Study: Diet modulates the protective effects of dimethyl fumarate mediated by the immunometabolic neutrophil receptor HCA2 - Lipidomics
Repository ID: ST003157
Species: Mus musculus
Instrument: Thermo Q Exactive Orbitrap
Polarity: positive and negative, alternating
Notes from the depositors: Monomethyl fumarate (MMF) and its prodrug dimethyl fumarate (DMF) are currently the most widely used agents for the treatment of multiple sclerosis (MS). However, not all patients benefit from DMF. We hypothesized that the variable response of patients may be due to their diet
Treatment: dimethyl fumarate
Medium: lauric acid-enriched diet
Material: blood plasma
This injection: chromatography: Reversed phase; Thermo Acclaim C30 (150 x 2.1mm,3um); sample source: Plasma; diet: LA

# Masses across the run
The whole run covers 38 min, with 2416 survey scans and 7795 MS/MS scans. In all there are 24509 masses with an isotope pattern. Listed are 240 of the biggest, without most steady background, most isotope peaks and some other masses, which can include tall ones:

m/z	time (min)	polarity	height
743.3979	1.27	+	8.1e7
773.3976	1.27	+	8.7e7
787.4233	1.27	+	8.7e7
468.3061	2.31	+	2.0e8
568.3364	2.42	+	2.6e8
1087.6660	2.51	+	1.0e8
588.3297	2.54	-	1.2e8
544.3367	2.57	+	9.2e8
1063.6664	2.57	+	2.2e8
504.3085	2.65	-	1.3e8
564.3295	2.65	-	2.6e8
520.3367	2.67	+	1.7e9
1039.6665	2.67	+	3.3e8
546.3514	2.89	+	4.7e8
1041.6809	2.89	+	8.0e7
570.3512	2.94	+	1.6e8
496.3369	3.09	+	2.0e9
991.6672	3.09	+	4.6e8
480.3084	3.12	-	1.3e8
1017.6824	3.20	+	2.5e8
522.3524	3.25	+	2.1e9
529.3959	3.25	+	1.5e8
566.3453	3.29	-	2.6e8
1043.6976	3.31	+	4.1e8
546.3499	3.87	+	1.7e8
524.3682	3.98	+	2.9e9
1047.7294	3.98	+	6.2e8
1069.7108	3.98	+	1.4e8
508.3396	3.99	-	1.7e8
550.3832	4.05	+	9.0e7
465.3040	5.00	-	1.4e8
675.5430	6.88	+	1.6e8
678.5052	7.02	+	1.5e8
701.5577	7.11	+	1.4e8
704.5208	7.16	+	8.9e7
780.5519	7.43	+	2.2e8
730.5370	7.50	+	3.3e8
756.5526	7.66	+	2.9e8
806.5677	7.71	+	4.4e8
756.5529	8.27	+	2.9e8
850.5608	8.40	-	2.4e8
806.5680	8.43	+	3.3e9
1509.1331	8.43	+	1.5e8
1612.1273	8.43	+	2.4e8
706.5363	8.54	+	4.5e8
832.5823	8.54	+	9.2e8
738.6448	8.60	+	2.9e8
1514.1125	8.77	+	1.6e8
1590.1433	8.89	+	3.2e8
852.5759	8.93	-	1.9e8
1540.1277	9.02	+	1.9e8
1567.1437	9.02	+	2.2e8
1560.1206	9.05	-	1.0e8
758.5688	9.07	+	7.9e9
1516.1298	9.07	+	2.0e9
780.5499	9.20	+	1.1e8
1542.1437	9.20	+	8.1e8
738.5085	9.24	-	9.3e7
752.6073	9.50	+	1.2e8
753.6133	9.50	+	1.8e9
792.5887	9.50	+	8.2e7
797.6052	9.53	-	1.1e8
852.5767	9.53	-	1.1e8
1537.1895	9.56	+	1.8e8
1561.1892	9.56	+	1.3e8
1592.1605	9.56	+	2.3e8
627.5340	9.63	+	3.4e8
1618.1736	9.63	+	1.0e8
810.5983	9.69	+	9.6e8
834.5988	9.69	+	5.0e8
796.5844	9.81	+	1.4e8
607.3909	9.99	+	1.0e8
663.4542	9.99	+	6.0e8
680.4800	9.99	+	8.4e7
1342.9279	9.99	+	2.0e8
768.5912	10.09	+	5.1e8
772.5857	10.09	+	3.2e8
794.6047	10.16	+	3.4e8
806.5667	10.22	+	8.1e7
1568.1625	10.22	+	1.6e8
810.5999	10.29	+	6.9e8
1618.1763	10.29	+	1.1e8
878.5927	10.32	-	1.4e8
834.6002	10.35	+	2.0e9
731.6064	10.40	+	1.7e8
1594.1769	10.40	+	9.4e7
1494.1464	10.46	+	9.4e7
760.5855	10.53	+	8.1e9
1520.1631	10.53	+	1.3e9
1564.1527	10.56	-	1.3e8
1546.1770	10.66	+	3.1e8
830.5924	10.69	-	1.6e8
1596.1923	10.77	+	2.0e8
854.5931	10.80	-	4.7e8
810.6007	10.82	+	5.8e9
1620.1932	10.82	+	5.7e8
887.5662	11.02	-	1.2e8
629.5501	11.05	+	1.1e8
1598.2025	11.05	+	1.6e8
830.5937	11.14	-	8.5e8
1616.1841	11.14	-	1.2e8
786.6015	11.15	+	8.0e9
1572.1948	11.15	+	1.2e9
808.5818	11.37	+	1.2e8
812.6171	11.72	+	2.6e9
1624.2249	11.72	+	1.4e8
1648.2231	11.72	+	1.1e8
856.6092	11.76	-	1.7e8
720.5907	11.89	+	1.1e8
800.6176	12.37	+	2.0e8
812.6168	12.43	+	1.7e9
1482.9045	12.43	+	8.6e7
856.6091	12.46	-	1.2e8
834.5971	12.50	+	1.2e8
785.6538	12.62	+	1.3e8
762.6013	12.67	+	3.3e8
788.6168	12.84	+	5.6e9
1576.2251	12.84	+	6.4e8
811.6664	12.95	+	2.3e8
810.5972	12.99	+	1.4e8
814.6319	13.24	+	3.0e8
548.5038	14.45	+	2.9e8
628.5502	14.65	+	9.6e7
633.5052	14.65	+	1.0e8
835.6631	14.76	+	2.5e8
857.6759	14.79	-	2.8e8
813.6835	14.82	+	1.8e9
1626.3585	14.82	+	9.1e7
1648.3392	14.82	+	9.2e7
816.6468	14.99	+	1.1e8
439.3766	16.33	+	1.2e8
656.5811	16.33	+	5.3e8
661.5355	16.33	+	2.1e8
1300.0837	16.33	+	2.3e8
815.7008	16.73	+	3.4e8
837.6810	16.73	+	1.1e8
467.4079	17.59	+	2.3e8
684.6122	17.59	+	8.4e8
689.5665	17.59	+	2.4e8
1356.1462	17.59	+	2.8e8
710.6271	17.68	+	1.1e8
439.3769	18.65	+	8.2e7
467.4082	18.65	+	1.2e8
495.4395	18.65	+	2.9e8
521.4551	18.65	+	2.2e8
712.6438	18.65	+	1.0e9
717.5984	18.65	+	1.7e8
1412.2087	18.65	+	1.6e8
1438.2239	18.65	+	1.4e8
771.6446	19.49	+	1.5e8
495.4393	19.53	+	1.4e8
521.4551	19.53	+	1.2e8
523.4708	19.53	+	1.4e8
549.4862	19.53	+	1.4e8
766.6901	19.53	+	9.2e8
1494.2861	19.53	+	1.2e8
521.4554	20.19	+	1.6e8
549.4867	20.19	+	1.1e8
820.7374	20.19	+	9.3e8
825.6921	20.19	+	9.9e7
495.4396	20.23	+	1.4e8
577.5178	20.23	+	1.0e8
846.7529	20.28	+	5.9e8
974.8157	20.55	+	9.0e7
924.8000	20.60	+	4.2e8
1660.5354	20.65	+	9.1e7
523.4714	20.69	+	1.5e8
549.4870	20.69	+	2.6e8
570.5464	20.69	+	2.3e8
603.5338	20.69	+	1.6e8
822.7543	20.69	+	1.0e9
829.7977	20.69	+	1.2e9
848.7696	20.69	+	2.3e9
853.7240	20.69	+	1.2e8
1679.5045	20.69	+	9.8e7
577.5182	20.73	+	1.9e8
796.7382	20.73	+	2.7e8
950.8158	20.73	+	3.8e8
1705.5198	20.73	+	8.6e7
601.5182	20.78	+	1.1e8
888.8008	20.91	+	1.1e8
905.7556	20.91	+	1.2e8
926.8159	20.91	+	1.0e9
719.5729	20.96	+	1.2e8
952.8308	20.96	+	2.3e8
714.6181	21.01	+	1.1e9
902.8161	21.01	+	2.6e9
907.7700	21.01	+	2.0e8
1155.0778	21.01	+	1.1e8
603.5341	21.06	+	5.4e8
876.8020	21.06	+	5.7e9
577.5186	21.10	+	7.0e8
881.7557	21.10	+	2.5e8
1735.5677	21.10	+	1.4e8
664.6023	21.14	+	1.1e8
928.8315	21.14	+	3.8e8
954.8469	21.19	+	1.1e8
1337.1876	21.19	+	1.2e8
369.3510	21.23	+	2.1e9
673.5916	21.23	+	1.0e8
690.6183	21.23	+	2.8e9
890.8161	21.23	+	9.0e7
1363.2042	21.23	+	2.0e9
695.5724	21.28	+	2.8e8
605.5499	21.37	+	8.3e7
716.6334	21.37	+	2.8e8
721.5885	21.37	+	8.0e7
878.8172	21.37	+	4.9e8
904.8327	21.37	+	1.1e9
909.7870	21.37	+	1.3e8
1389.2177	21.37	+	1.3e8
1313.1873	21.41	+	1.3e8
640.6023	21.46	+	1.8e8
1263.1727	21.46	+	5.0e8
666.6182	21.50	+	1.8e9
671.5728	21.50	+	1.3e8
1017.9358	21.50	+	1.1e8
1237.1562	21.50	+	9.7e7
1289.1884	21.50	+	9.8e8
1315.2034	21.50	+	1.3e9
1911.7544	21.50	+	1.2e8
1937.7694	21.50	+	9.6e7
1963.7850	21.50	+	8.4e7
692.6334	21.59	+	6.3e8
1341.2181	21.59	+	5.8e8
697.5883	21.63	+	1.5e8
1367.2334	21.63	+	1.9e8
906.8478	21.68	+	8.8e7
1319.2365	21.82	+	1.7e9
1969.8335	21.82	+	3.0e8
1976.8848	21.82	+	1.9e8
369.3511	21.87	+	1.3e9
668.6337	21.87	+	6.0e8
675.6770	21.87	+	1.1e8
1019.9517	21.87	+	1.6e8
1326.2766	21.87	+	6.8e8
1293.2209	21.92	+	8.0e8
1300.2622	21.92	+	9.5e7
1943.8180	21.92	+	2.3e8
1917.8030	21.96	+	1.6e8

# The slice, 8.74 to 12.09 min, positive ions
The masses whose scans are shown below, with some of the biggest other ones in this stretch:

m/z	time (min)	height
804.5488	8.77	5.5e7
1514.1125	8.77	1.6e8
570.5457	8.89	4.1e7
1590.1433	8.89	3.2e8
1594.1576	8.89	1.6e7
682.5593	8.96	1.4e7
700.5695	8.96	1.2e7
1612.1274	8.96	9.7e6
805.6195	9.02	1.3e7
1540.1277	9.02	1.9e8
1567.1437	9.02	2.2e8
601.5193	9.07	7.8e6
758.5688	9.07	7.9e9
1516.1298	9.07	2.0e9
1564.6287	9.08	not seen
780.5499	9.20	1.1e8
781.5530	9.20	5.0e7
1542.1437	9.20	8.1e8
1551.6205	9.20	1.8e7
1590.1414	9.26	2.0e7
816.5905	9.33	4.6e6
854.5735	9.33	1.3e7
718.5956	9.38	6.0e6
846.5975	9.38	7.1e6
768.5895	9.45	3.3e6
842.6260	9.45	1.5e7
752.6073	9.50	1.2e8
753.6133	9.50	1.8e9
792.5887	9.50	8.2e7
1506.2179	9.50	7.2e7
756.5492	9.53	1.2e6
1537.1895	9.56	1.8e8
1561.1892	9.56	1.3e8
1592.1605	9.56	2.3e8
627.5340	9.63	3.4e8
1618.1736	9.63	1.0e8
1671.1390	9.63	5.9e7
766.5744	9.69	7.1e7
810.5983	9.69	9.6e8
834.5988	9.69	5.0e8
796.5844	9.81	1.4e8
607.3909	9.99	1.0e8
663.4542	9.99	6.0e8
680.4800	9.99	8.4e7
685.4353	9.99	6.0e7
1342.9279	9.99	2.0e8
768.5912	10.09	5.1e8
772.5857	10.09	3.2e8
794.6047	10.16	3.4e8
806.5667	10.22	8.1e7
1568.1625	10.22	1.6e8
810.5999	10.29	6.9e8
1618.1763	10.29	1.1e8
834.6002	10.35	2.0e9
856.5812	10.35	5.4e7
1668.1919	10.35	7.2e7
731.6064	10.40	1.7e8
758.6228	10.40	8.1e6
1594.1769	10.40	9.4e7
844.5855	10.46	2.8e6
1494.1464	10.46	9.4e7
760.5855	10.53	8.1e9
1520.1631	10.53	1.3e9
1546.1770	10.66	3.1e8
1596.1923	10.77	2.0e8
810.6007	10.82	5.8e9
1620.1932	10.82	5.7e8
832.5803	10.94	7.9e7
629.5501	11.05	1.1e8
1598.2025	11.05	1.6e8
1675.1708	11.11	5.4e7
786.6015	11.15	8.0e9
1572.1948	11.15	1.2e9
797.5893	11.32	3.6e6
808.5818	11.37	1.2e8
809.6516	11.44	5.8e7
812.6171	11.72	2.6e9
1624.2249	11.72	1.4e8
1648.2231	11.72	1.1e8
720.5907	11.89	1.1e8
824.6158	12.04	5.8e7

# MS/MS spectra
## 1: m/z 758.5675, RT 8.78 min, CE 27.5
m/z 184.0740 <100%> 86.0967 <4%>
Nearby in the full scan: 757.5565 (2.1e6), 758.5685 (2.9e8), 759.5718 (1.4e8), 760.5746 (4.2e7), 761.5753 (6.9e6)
Lipid PC 34:2 (C42H80NO8P, [M+H]+); chains and positions are not fixed.
Peak assignments: 184.0740: C5H15NO4P+

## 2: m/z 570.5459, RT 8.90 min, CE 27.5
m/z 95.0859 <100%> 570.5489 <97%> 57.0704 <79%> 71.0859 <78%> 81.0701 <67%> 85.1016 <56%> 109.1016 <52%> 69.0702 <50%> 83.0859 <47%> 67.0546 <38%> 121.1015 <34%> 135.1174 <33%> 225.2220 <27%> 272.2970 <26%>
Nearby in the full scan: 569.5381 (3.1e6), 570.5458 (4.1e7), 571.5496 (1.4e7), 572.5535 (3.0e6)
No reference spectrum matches. Candidate ion formulas, none certain: C35H72NO4+ 0.85. Under C35H72NO4+: assigned product ions: 272.2970 C17H38NO+, 225.2220 C15H29O+, 135.1174 C10H15+, 121.1015 C9H13+, 109.1016 C8H13+, 95.0859 C7H11+, 85.1016 C6H13+, 83.0859 C6H11+, 81.0701 C6H9+, 71.0859 C5H11+, 69.0702 C5H9+, 67.0546 C5H7+, 57.0704 C4H9+.

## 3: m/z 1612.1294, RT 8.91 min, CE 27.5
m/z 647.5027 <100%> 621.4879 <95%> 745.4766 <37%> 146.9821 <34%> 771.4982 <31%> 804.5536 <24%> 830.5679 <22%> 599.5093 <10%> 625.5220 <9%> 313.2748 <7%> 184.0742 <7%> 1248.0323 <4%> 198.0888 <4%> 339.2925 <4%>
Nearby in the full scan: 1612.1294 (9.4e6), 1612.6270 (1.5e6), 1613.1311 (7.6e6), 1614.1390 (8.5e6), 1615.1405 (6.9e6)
Ion formula probably C92H161N2O16P2+. This ion alone may not settle the call. Some main peaks are unassigned, so the spectrum may be mixed.

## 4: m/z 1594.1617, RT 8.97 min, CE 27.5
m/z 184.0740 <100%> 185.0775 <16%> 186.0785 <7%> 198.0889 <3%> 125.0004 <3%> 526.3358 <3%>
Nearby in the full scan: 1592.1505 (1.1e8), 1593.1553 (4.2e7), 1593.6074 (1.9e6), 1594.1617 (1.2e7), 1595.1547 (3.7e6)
Probably PC 36:2, C44H84NO8P, as [2M+Na]+. This ion alone may not settle the call.

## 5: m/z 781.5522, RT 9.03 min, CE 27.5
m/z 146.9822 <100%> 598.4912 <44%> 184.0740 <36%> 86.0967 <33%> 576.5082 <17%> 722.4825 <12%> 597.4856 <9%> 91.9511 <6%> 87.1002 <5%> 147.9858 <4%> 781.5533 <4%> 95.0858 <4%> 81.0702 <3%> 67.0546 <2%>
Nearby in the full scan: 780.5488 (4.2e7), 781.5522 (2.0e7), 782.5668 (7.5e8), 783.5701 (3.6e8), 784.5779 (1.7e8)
Probably PC 34:2, C42H80NO8P, as [M+Na]+. The selected precursor is its M+1 isotope peak.

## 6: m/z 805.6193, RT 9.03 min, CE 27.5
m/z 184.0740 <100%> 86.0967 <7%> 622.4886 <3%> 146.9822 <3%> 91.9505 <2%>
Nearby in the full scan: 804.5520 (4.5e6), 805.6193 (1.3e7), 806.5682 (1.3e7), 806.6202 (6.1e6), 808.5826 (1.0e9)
Ion formula probably C45H87N2NaO6P+. The call may need more than this one scan.
Peak assignments: 86.0967: C5H12N+

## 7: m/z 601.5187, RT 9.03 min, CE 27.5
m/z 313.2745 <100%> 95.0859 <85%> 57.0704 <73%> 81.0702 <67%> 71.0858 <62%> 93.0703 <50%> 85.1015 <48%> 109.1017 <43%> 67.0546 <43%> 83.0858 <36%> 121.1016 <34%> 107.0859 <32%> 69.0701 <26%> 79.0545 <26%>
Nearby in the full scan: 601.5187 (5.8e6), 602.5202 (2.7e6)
C39H69O4+; most likely C39H70O5 as [M+H-H2O]+. No structure assigned. Likely class: Glycerolipids.
Peak assignments: 57.0704: C4H9+ | 67.0546: C5H7+ | 69.0701: C5H9+ | 71.0858: C5H11+ | 79.0545: C6H7+ | 81.0702: C6H9+ | 83.0858: C6H11+ | 85.1015: C6H13+ | 93.0703: C7H9+ | 95.0859: C7H11+ | 107.0859: C8H11+ | 109.1017: C8H13+ | 121.1016: C9H13+ | 313.2745: C19H37O3+

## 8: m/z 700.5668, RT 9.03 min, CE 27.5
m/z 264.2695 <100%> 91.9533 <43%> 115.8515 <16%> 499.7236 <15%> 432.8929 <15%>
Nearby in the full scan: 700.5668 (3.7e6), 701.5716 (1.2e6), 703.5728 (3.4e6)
Ion formula probably C40H78NO8+. A better scan would help confirm this.
Peak assignments: 264.2695: C18H34N+

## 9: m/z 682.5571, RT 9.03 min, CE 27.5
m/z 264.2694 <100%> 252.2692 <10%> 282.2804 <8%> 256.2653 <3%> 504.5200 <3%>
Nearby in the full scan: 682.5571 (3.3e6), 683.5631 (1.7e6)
Probably HexCer 34:1;O2, C40H77NO8, as [M+H-H2O]+.
Peak assignments: 252.2692: C17H34N+ | 264.2694: C18H34N+ | 282.2804: C18H36NO+

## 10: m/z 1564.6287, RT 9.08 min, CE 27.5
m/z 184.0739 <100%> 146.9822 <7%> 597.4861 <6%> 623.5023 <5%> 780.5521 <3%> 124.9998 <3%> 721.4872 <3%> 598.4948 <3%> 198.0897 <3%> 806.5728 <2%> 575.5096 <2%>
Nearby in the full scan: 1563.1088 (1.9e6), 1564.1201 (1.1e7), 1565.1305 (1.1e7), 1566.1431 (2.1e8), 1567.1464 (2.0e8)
Likely multiply charged ion. This ion alone may not settle the call.

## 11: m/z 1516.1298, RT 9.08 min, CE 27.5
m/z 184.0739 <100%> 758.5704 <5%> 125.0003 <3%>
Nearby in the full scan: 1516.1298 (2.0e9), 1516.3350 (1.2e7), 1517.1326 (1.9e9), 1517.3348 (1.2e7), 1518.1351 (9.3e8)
This mass peaks at the same time as that of scan 1, and the two masses fit one molecule, C42H80NO8P, as [M+H]+ there and [2M+H]+ here. Lipid PC 34:2 (C42H80NO8P, [2M+H]+); chains and positions are not fixed. This ion alone may not settle the call.
Peak assignments: 184.0739: C5H15NO4P+

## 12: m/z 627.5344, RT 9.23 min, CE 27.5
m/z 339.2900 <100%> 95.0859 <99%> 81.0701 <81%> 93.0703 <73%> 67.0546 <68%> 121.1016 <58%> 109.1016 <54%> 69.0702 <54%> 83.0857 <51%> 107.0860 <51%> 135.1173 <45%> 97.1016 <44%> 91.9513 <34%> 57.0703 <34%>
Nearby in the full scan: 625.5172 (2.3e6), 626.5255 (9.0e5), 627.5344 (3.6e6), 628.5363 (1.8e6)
Ion formula probably C41H71O4+.
Peak assignments: 57.0703: C4H9+ | 67.0546: C5H7+ | 69.0702: C5H9+ | 81.0701: C6H9+ | 83.0857: C6H11+ | 93.0703: C7H9+ | 95.0859: C7H11+ | 97.1016: C7H13+ | 107.0860: C8H11+ | 109.1016: C8H13+ | 121.1016: C9H13+ | 135.1173: C10H15+ | 339.2900: C21H39O3+

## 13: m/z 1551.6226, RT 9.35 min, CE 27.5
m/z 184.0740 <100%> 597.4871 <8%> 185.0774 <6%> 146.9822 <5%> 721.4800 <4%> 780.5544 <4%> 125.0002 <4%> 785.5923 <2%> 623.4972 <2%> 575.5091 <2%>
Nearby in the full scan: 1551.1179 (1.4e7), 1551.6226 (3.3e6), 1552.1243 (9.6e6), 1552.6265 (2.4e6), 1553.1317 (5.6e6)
Likely multiply charged ion. This ion alone may not settle the call.

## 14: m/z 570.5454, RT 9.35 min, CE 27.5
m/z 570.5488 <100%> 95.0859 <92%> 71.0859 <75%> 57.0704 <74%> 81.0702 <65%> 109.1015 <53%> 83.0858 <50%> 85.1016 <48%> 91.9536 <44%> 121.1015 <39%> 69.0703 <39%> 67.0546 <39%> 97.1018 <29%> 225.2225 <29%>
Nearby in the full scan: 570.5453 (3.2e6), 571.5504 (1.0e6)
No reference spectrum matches. Candidate ion formulas, none certain: C35H72NO4+ 0.75. Under C35H72NO4+: fragment formulas: 225.2225 C15H29O+, 121.1015 C9H13+, 109.1015 C8H13+, 97.1018 C7H13+, 95.0859 C7H11+, 85.1016 C6H13+, 83.0858 C6H11+, 81.0702 C6H9+, 71.0859 C5H11+, 69.0703 C5H9+, 67.0546 C5H7+, 57.0704 C4H9+.

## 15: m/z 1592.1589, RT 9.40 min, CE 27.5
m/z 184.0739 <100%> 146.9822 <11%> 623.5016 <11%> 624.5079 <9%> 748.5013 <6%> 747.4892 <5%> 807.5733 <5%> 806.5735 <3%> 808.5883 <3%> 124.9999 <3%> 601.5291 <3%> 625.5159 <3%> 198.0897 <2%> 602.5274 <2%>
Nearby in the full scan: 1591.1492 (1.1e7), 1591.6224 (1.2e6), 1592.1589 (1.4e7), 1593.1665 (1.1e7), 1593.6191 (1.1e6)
Ion formula probably C90H165N2O16P2+.
Peak assignments: 184.0739: C5H15NO4P+

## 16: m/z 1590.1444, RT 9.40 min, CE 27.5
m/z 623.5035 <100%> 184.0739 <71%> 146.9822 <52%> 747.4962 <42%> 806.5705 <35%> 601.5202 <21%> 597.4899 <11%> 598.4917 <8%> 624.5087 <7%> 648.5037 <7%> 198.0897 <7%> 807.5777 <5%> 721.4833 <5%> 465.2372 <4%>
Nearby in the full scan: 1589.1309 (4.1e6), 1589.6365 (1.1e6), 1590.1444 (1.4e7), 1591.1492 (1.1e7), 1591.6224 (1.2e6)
Ion formula probably C88H164N2NaO16P2+. This ion alone may not settle the call. Some main peaks are unassigned, so the spectrum may be mixed.

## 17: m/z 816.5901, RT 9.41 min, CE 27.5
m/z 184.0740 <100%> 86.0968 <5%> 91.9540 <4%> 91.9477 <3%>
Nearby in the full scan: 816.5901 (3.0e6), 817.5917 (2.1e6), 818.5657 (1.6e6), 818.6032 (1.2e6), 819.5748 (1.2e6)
Ion formula probably C46H84NNaO7P+. Likely class: Glycerophospholipids.
Peak assignments: 86.0968: C5H12N+

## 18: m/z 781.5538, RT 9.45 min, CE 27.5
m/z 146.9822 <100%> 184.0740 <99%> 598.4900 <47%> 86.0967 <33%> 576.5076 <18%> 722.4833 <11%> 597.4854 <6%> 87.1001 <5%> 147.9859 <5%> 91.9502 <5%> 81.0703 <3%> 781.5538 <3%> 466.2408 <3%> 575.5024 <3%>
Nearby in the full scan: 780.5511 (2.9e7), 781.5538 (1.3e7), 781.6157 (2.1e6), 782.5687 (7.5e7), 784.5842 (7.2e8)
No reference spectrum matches. No formula scored well. Precursor loses C3H9N to 722.4833. Small ions: 86.0967 C5H12N+.

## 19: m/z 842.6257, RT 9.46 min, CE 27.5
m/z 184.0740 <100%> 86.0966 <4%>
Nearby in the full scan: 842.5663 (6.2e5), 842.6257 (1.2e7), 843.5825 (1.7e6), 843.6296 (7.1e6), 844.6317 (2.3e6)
Ion formula probably C47H89NO9P+.
Peak assignments: 86.0966: C5H12N+ | 184.0740: C5H15NO4P+

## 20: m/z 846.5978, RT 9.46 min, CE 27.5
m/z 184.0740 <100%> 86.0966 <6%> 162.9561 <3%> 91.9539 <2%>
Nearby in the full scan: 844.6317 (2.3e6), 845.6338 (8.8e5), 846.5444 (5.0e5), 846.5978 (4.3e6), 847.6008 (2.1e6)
Ion formula probably C49H85NO8P+. A better scan would help confirm this.
Peak assignments: 86.0966: C5H12N+ | 184.0740: C5H15NO4P+

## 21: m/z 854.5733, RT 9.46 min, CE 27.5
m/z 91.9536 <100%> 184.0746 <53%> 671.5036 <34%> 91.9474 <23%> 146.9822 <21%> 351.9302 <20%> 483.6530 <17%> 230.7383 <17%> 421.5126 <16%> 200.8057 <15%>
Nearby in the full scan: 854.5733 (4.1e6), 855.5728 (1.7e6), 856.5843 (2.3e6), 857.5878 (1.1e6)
Ion formula probably C48H82NNaO8P+. This ion alone may not settle the call. Some main peaks are unassigned, so the spectrum may be mixed.

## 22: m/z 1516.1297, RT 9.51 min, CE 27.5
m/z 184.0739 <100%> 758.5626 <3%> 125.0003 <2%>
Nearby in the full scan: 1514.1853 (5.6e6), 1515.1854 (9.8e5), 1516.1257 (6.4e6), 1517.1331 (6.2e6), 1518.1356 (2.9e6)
This mass peaks at the same time as that of scan 1, and the two masses fit one molecule, C42H80NO8P, as [M+H]+ there and [2M+H]+ here. Probably PC 34:2, C42H80NO8P, as [2M+H]+. This ion alone may not settle the call.
Peak assignments: 184.0739: C5H15NO4P+

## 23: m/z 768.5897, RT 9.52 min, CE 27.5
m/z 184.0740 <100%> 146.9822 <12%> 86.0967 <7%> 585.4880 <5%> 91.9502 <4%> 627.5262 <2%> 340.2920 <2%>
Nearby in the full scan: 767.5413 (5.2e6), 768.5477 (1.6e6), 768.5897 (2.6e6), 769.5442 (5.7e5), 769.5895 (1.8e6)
Ion formula probably C44H83NO7P+. Likely class: Glycerophospholipids.
Peak assignments: 86.0967: C5H12N+ | 184.0740: C5H15NO4P+ | 585.4880: C38H65O4+

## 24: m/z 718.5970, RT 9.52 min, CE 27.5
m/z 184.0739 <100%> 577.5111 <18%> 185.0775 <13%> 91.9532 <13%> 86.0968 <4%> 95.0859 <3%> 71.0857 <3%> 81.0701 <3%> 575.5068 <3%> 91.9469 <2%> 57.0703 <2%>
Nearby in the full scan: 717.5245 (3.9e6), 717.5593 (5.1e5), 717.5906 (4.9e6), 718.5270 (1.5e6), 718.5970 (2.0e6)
Probably SM 35:1;O2, C40H81N2O6P, as [M+H]+. The selected precursor is its M+1 isotope peak.

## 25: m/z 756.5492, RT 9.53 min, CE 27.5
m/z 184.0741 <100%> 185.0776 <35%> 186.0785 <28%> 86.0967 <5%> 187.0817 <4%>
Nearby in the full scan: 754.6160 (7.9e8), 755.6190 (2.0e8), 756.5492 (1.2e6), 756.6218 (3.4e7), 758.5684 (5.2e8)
C42H79NO8P+; most likely C42H78NO8P as [M+H]+. No structure assigned. Likely class: Glycerophospholipids. A better scan would help confirm this. The spectrum may be mixed.
Peak assignments: 86.0967: C5H12N+ | 184.0741: C5H15NO4P+

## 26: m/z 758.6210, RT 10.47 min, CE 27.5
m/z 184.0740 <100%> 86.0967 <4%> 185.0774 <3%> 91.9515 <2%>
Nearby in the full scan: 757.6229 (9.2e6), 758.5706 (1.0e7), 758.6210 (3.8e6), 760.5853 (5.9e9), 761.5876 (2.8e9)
Probably SM 38:2;O2, C43H85N2O6P, as [M+H]+. The selected precursor is its M+1 isotope peak. The spectrum may be mixed.

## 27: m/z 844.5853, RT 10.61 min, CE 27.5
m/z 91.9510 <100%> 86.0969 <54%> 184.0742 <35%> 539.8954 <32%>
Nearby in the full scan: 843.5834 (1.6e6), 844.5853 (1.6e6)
Ion formula probably C47H84NNaO8P+. This ion alone may not settle the call. Some main peaks are unassigned, so the spectrum may be mixed.

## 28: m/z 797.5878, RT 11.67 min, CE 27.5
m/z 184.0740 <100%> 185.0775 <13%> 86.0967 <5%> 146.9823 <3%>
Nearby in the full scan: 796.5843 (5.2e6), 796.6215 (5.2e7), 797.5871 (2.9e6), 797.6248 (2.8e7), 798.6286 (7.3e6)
Ion formula probably C45H83NO8P+. The spectrum may be mixed.

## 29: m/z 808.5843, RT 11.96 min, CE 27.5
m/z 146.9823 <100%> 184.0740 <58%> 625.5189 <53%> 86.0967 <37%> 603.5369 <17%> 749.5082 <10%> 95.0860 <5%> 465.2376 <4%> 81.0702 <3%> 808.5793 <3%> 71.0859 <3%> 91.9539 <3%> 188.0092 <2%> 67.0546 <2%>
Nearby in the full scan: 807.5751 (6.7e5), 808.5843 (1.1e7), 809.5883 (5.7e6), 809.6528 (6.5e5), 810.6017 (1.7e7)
C44H84NNaO8P+; most likely C44H84NO8P as [M+Na]+. No structure assigned. Likely class: Glycerophospholipids.
Peak assignments: 86.0967: C5H12N+ | 95.0860: C7H11+ | 146.9823: C2H5NaO4P+ | 465.2376: C23H39NaO6P+ | 749.5082: C41H75NaO8P+ | 808.5793: precursor

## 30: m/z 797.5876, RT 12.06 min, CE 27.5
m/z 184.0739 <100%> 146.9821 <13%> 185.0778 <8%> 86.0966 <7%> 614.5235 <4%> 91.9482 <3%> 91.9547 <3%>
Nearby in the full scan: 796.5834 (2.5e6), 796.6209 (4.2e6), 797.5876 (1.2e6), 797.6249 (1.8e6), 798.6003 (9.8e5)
Ion formula probably C45H83NO8P+. The spectrum may be mixed.

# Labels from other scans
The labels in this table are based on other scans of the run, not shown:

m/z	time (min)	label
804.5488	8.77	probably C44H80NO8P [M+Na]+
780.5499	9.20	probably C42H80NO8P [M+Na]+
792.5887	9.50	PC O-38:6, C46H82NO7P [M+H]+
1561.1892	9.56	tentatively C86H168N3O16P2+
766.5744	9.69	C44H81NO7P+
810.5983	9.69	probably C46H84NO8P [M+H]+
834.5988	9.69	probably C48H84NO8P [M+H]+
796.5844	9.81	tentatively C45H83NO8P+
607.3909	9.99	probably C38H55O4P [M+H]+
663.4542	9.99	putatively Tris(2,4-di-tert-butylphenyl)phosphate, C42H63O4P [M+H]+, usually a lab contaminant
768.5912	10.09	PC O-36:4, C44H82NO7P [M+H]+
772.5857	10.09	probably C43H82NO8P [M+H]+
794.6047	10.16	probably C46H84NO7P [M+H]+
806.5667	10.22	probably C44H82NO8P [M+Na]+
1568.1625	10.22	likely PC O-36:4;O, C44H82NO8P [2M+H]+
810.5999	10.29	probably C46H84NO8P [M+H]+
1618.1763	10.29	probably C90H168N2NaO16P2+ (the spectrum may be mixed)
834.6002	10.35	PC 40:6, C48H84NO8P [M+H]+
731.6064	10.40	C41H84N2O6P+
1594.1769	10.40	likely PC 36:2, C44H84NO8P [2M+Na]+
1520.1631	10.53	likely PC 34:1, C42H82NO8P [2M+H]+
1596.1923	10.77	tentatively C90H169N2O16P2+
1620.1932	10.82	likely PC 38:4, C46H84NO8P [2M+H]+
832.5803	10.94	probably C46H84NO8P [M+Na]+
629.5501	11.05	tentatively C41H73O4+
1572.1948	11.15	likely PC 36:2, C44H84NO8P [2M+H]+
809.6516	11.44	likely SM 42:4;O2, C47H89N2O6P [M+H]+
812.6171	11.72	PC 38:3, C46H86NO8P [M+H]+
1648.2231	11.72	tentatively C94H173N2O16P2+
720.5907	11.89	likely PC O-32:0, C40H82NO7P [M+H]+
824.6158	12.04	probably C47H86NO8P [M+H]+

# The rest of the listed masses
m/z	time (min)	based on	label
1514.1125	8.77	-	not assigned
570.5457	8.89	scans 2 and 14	not assigned
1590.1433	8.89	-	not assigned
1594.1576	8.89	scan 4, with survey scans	probably an isotope peak of 1590.1433, and not the ion that its scan alone suggests
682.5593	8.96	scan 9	likely HexCer 34:1;O2, C40H77NO8 [M+H-H2O]+
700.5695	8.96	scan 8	tentatively C40H78NO8+
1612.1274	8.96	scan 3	tentatively C92H161N2O16P2+ (the spectrum may be mixed)
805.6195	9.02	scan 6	tentatively C45H87N2NaO6P+
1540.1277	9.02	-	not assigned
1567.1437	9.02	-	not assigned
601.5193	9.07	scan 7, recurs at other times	probably C39H70O5 [M+H-H2O]+ (perhaps background, or a peak's tail)
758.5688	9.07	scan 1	PC 34:2, C42H80NO8P [M+H]+
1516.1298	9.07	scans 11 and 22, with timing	probably [2M+H]+ of the molecule that gives 758.5688 (PC 34:2)
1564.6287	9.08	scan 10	probably a multiply charged ion (not in the survey scan, so doubtful)
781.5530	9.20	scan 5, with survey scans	probably an isotope peak of 780.5499
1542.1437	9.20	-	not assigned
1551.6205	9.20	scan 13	probably a multiply charged ion
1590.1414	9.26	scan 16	tentatively C88H164N2NaO16P2+ (the spectrum may be mixed)
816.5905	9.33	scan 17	tentatively C46H84NNaO7P+
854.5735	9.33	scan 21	tentatively C48H82NNaO8P+ (the spectrum may be mixed)
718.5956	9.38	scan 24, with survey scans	probably an isotope peak of 717.5910
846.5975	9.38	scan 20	tentatively C49H85NO8P+
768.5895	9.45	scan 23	tentatively C44H83NO7P+
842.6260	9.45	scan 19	tentatively C47H89NO9P+
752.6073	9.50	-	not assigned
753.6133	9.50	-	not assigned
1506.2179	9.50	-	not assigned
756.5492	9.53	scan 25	probably C42H78NO8P [M+H]+ (the spectrum may be mixed)
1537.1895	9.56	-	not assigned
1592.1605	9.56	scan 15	tentatively C90H165N2O16P2+
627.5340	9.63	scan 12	tentatively C41H71O4+
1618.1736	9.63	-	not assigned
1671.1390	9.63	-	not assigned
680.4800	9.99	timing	probably [M+NH4]+ of the molecule that gives 663.4542 (putatively Tris(2,4-di-tert-butylphenyl)phosphate), usually a lab contaminant
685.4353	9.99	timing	probably [M+Na]+ of the molecule that gives 663.4542 (putatively Tris(2,4-di-tert-butylphenyl)phosphate), usually a lab contaminant
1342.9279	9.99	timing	probably [2M+NH4]+ of the molecule that gives 663.4542 (putatively Tris(2,4-di-tert-butylphenyl)phosphate), usually a lab contaminant
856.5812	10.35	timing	probably [M+Na]+ of the molecule that gives 834.6002 (PC 40:6)
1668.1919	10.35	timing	probably [2M+H]+ of the molecule that gives 834.6002 (PC 40:6)
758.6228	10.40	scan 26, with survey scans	probably an isotope peak of 757.6218
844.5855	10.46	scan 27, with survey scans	probably an isotope peak of 843.5839, and not the ion that its scan alone suggests
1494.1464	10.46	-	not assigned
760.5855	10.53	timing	probably [M+H]+ of the molecule that gives 1520.1631 (likely PC 34:1)
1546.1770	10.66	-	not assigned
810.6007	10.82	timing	probably [M+H]+ of the molecule that gives 1620.1932 (likely PC 38:4)
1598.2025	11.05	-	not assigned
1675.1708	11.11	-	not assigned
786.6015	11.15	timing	probably [M+H]+ of the molecule that gives 1572.1948 (likely PC 36:2)
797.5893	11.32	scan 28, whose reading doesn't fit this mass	not assigned
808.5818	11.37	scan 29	probably C44H84NO8P [M+Na]+
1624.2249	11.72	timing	probably [2M+H]+ of the molecule that gives 812.6171 (PC 38:3)

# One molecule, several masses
- At 9.07 min, 2 masses probably come from one molecule, PC 34:2 (C42H80NO8P): 758.5688 [M+H]+ and 1516.1298 [2M+H]+.
- At 9.99 min, 4 masses probably come from one molecule, putatively Tris(2,4-di-tert-butylphenyl)phosphate (C42H63O4P), usually a lab contaminant: 663.4542 [M+H]+, 685.4353 [M+Na]+, 680.4800 [M+NH4]+ and 1342.9279 [2M+NH4]+.
- At 10.35 min, 3 masses probably come from one molecule, PC 40:6 (C48H84NO8P): 834.6002 [M+H]+, 856.5812 [M+Na]+ and 1668.1919 [2M+H]+.
- At 10.53 min, 2 masses probably come from one molecule, likely PC 34:1 (C42H82NO8P): 1520.1631 [2M+H]+ and 760.5855 [M+H]+.
- At 10.82 min, 2 masses probably come from one molecule, likely PC 38:4 (C46H84NO8P): 1620.1932 [2M+H]+ and 810.6007 [M+H]+.
- At 11.15 min, 2 masses probably come from one molecule, likely PC 36:2 (C44H84NO8P): 1572.1948 [2M+H]+ and 786.6015 [M+H]+.
- At 11.72 min, 2 masses probably come from one molecule, PC 38:3 (C46H86NO8P): 812.6171 [M+H]+ and 1624.2249 [2M+H]+.